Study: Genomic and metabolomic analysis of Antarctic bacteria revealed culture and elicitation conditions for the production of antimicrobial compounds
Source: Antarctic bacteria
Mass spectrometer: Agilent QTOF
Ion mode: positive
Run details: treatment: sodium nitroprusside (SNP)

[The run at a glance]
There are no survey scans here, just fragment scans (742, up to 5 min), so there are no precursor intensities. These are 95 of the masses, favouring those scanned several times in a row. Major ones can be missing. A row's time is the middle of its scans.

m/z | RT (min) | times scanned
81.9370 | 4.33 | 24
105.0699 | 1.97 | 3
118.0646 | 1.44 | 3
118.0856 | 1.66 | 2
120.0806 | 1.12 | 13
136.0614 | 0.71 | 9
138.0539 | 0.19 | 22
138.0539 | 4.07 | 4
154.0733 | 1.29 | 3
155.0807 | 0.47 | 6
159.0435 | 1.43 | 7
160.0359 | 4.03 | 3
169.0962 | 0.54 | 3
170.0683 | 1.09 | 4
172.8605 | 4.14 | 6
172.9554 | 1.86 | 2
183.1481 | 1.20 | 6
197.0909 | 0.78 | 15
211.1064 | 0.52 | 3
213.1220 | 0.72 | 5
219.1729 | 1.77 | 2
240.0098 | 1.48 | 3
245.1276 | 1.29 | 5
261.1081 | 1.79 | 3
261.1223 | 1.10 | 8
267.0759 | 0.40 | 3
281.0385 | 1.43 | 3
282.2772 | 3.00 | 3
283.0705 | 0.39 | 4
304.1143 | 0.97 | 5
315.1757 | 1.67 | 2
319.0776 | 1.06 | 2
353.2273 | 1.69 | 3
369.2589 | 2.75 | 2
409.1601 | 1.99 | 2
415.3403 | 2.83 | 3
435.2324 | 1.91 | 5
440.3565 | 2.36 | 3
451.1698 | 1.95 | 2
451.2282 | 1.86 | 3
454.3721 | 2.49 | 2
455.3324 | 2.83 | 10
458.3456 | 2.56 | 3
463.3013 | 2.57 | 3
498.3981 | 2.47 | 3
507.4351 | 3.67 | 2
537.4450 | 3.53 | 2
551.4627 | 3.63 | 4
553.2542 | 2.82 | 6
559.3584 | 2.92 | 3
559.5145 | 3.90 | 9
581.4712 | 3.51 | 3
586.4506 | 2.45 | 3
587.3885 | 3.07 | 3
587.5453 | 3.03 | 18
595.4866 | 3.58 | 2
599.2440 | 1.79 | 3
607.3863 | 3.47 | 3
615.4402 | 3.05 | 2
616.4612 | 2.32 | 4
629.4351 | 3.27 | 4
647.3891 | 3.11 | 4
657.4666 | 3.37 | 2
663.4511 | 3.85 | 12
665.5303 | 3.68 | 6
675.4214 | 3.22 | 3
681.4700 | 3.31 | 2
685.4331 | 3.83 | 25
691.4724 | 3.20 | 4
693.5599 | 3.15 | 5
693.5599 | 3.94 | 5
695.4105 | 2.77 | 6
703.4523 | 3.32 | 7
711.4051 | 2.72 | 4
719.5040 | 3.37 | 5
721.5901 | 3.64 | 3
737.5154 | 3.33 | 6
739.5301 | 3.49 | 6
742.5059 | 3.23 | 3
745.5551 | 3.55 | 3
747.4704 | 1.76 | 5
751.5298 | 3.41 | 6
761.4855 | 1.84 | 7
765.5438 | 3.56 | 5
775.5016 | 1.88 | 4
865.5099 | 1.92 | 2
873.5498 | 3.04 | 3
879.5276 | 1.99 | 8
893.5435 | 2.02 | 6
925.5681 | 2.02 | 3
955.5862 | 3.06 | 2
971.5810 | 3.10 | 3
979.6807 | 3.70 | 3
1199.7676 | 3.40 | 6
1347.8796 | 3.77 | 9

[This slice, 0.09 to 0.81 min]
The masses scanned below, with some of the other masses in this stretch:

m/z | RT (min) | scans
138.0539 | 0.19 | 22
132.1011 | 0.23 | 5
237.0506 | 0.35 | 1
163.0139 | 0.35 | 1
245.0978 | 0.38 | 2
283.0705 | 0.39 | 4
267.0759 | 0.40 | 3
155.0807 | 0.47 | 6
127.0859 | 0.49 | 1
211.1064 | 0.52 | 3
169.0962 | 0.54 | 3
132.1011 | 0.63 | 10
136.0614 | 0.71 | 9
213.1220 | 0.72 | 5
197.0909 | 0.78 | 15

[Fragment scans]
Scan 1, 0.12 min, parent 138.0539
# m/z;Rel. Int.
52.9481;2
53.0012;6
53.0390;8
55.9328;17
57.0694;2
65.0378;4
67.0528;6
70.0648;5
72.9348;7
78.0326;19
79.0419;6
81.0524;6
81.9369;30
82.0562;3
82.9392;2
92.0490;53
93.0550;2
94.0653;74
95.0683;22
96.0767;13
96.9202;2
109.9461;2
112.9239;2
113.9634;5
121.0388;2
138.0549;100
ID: Composition C7H8NO2+; not identified further. (p = 1.00). Likely class: Pyridines and derivatives.
Peak formulas, by exact mass:
53.0012 C3HO+
53.0390 C4H5+
65.0378 C5H5+
67.0528 C5H7+
78.0326 C5H4N+
92.0490 C6H6N+
94.0653 C6H8N+
138.0549 precursor

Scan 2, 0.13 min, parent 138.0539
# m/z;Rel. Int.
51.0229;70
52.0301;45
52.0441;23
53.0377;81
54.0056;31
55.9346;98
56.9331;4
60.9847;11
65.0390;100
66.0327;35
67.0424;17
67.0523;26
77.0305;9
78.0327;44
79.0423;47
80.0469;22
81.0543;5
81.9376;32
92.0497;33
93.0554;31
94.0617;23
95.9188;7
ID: Composition C7H8NO2+; not identified further. (p = 1.00). Likely class: Pyridines and derivatives.
Peak formulas, by exact mass:
51.0229 C4H3+
53.0377 C4H5+
65.0390 C5H5+
66.0327 C4H4N+
78.0327 C5H4N+
92.0497 C6H6N+

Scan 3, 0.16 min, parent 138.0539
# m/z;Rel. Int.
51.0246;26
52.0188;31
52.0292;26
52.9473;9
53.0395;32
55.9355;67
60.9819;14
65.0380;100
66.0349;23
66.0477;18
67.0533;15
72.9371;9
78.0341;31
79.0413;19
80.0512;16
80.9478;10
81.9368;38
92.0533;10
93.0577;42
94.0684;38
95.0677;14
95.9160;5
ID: Composition C7H8NO2+; not identified further. (p = 1.00). Likely class: Pyridines and derivatives.
Peak formulas, by exact mass:
52.0188 C3H2N+
53.0395 C4H5+
65.0380 C5H5+
66.0349 C4H4N+
67.0533 C5H7+
78.0341 C5H4N+

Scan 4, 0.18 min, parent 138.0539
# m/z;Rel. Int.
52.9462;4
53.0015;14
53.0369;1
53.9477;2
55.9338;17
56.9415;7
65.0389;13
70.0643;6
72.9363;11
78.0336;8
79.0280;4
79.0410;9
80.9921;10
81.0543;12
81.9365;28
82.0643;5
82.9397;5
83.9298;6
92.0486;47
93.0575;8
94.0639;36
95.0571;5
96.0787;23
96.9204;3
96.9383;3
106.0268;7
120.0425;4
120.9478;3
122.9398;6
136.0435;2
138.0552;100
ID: Composition C7H8NO2+; not identified further. (p = 1.00). Likely class: Pyridines and derivatives.
Peak formulas, by exact mass:
53.0015 C3HO+
65.0389 C5H5+
78.0336 C5H4N+
82.0643 C5H8N+
92.0486 C6H6N+
94.0639 C6H8N+
106.0268 C6H4NO+
120.0425 C7H6NO+
138.0552 precursor

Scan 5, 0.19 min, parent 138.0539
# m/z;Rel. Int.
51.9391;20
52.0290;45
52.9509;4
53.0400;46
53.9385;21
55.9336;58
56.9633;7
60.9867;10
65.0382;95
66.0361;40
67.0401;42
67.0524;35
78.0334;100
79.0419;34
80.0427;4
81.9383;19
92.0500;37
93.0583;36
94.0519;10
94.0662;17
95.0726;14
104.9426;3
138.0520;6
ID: Composition C7H8NO2+; not identified further. (p = 1.00). Likely class: Pyridines and derivatives.
Peak formulas, by exact mass:
53.0400 C4H5+
65.0382 C5H5+
67.0524 C5H7+
78.0334 C5H4N+
92.0500 C6H6N+
94.0662 C6H8N+

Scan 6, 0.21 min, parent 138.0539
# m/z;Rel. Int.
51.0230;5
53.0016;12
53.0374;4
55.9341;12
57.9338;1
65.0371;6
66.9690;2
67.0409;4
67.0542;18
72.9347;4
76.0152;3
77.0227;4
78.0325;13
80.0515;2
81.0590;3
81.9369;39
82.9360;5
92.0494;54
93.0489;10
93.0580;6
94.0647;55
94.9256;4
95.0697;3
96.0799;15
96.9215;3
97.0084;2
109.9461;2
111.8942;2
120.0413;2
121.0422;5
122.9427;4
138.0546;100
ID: Composition C7H8NO2+; not identified further. (p = 1.00). Likely class: Pyridines and derivatives.
Peak formulas, by exact mass:
51.0230 C4H3+
53.0016 C3HO+
53.0374 C4H5+
65.0371 C5H5+
67.0542 C5H7+
78.0325 C5H4N+
92.0494 C6H6N+
94.0647 C6H8N+
138.0546 precursor

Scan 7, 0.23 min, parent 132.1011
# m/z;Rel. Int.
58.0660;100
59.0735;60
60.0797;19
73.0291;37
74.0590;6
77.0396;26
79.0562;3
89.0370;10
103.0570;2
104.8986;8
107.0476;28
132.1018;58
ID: Likely formula C6H13NO2 ([M+H]+, ion C6H14NO2+). (p = 0.90).
Peak formulas, by exact mass:
58.0660 C3H8N+
73.0291 C3H5O2+
74.0590 C3H8NO+
132.1018 precursor
Chance of each structure for C6H13NO2 [M+H]+:
Beta-alanine betaine, C[N+](C)(C)CCC(=O)[O-], p=0.56
none of these, p=0.44

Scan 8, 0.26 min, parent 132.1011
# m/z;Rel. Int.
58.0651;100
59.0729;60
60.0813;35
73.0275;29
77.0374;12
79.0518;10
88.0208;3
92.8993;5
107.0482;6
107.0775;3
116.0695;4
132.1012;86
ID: Likely formula C6H13NO2 ([M+H]+, ion C6H14NO2+). (p = 0.90).
Peak formulas, by exact mass:
58.0651 C3H8N+
60.0813 C3H10N+
73.0275 C3H5O2+
116.0695 C5H10NO2+
132.1012 precursor
Chance of each structure for C6H13NO2 [M+H]+:
Beta-alanine betaine, C[N+](C)(C)CCC(=O)[O-], p=0.56
none of these, p=0.44

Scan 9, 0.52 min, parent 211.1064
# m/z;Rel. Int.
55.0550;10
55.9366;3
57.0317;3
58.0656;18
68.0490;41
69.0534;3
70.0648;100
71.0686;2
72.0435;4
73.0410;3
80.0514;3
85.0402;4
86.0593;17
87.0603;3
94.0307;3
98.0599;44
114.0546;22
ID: Likely formula C10H14N2O3 ([M+H]+, ion C10H15N2O3+). (p = 0.97). Likely class: Carboxylic acids and derivatives.
Peak formulas, by exact mass:
55.0550 C4H7+
58.0656 C3H8N+
68.0490 C4H6N+
70.0648 C4H8N+
72.0435 C3H6NO+
85.0402 C3H5N2O+
86.0593 C4H8NO+
98.0599 C5H8NO+
114.0546 C5H8NO2+
Chance of each structure for C10H14N2O3 [M+H]+:
Cyclic-Pro-hyp, O=C1C2CC(O)CN2C(=O)C2CCCN12, p=0.47
none of these, p=0.53

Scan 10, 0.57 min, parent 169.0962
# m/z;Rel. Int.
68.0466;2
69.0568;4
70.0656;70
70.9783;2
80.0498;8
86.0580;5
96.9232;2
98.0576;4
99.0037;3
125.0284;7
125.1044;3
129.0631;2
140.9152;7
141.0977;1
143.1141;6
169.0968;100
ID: Likely formula C8H12N2O2 ([M+H]+, ion C8H13N2O2+). (p = 0.95).
Peak formulas, by exact mass:
70.0656 C4H8N+
80.0498 C5H6N+
169.0968 precursor
Chance of each structure for C8H12N2O2 [M+H]+:
N-prop-2-enoylpyrrolidine-2-carboxamide, C=CC(=O)NC(=O)C1CCCN1, p=0.34
none of these, p=0.66

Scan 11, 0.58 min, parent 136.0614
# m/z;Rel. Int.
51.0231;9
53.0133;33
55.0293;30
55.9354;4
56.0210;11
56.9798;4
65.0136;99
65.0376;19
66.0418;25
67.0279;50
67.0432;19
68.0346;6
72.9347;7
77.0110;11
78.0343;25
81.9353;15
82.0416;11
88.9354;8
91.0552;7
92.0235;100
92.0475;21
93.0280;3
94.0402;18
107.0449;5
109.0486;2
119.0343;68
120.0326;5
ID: Formula C5H5N5, ion [M+H]+. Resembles Adenine (Nc1ncnc2[nH]cnc12) but not peak for peak; possibly an isomer. Belongs to Organoheterocyclic compounds > Imidazopyrimidines.
Peak formulas, by exact mass:
53.0133 C2HN2+
55.0293 C2H3N2+
65.0136 C3HN2+
67.0279 C3H3N2+
92.0235 C4H2N3+
94.0402 C4H4N3+
119.0343 C5H3N4+

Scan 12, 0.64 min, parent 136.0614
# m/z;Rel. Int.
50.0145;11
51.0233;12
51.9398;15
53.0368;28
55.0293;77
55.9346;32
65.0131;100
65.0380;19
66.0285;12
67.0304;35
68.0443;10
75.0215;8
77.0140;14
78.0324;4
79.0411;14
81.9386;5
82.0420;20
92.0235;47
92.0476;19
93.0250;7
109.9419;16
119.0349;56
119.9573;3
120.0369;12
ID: Tentative: Adenine (C5H5N5, [M+H]+), Nc1ncnc2[nH]cnc12, or a close isomer.
Peak formulas, by exact mass:
55.0293 C2H3N2+
65.0131 C3HN2+
67.0304 C3H3N2+
77.0140 C4HN2+
92.0235 C4H2N3+
119.0349 C5H3N4+

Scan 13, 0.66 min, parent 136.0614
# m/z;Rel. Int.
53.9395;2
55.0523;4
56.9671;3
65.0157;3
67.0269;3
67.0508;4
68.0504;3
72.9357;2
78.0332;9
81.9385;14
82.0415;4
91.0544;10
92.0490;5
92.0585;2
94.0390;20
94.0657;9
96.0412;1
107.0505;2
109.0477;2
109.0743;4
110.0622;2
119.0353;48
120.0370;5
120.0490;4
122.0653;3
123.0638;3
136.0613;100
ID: Composition C5H6N5+; not identified further. (p = 1.00). Likely class: Imidazopyrimidines.
Peak formulas, by exact mass:
94.0390 C4H4N3+
119.0353 C5H3N4+
136.0613 precursor

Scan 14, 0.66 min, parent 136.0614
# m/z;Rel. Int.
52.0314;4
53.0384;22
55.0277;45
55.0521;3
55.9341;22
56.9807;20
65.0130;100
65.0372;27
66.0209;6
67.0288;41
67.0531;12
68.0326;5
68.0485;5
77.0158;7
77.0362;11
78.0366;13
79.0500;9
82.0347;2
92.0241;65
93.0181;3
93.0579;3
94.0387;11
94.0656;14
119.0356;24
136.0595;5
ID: Level 3: C5H5N5 | [M+H]+ | Adenine or isomer | c12ncnc(N)c1nc[nH]2. (Organoheterocyclic compounds > Imidazopyrimidines).
Peak formulas, by exact mass:
55.0277 C2H3N2+
65.0130 C3HN2+
67.0288 C3H3N2+
92.0241 C4H2N3+
94.0387 C4H4N3+
119.0356 C5H3N4+

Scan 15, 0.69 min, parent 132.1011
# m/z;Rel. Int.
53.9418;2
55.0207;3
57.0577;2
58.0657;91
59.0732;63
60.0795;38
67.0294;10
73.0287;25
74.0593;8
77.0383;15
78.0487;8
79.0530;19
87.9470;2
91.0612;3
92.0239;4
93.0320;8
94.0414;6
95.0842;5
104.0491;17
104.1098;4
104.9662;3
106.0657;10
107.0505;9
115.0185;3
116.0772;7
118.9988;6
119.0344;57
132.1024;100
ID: Composition C6H14NO2+; not identified further. (p = 0.99).
Peak formulas, by exact mass:
58.0657 C3H8N+
60.0795 C3H10N+
73.0287 C3H5O2+
74.0593 C3H8NO+
79.0530 C6H7+
132.1024 precursor
Chance of each structure:
(2-hydroxy-3-oxopropyl)-trimethylazanium, C[N+](C)(C)CC(O)C=O as [M]+, p=0.18
Beta-alanine betaine, C[N+](C)(C)CCC(=O)[O-] as [M+H]+, p=0.08
none of these, p=0.74

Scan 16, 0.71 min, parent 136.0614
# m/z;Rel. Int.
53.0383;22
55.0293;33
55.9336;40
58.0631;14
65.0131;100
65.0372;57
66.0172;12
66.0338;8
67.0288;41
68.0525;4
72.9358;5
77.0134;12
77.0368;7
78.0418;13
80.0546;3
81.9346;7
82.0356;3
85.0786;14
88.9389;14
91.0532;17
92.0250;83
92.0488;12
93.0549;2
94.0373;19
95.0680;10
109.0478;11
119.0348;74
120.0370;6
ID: Tentative: Adenine (C5H5N5, [M+H]+), n1c[nH]c2ncnc(N)c12, or a close isomer.
Peak formulas, by exact mass:
55.0293 C2H3N2+
65.0131 C3HN2+
67.0288 C3H3N2+
77.0134 C4HN2+
92.0250 C4H2N3+
119.0348 C5H3N4+

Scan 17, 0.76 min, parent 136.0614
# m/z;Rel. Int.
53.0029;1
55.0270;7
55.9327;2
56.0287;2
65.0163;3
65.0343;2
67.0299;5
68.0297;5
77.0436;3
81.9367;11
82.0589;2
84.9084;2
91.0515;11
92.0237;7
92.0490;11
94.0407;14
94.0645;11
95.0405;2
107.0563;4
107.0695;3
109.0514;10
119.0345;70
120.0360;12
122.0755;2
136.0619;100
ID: Composition C5H6N5+; not identified further. (p = 1.00). Likely class: Imidazopyrimidines.
Peak formulas, by exact mass:
67.0299 C3H3N2+
92.0237 C4H2N3+
94.0407 C4H4N3+
109.0514 C4H5N4+
119.0345 C5H3N4+
136.0619 precursor

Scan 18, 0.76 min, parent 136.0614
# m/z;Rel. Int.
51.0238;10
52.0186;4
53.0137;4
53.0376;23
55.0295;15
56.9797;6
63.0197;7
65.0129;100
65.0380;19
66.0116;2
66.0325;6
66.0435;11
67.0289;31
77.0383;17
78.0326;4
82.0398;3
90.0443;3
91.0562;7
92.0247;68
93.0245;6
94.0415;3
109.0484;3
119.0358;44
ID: Formula C5H5N5, ion [M+H]+. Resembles Adenine (Nc1ncnc2[nH]cnc12) but not peak for peak; possibly an isomer. Class: Organoheterocyclic compounds / Imidazopyrimidines.
Peak formulas, by exact mass:
53.0137 C2HN2+
55.0295 C2H3N2+
65.0129 C3HN2+
67.0289 C3H3N2+
82.0398 C3H4N3+
92.0247 C4H2N3+
119.0358 C5H3N4+

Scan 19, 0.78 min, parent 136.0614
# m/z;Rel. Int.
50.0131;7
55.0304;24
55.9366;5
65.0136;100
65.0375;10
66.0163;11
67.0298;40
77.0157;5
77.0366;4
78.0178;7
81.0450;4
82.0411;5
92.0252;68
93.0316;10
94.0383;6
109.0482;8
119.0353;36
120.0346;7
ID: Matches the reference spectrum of Adenine. Formula C5H5N5, ion [M+H]+, structure Nc1ncnc2[nH]cnc12. Belongs to Imidazopyrimidines.
Peak formulas, by exact mass:
55.0304 C2H3N2+
65.0136 C3HN2+
67.0298 C3H3N2+
82.0411 C3H4N3+
92.0252 C4H2N3+
94.0383 C4H4N3+
119.0353 C5H3N4+

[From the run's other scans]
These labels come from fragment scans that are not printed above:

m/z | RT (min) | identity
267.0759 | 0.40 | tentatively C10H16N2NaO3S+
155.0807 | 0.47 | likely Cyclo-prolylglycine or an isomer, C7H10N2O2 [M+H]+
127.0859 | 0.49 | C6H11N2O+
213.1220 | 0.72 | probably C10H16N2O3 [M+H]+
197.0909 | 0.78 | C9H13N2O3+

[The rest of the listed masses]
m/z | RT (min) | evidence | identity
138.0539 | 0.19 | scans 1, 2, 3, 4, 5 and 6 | C7H8NO2+
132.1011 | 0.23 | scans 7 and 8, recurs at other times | probably C6H13NO2 [M+H]+ (perhaps background, or a peak's tail)
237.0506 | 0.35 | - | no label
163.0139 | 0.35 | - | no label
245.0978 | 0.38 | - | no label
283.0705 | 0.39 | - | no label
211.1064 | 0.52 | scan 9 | probably C10H14N2O3 [M+H]+
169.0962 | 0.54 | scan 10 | probably C8H12N2O2 [M+H]+
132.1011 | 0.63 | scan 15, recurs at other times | C6H14NO2+ (perhaps background, or a peak's tail)
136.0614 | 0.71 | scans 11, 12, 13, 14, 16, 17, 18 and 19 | putatively Adenine, C5H5N5 [M+H]+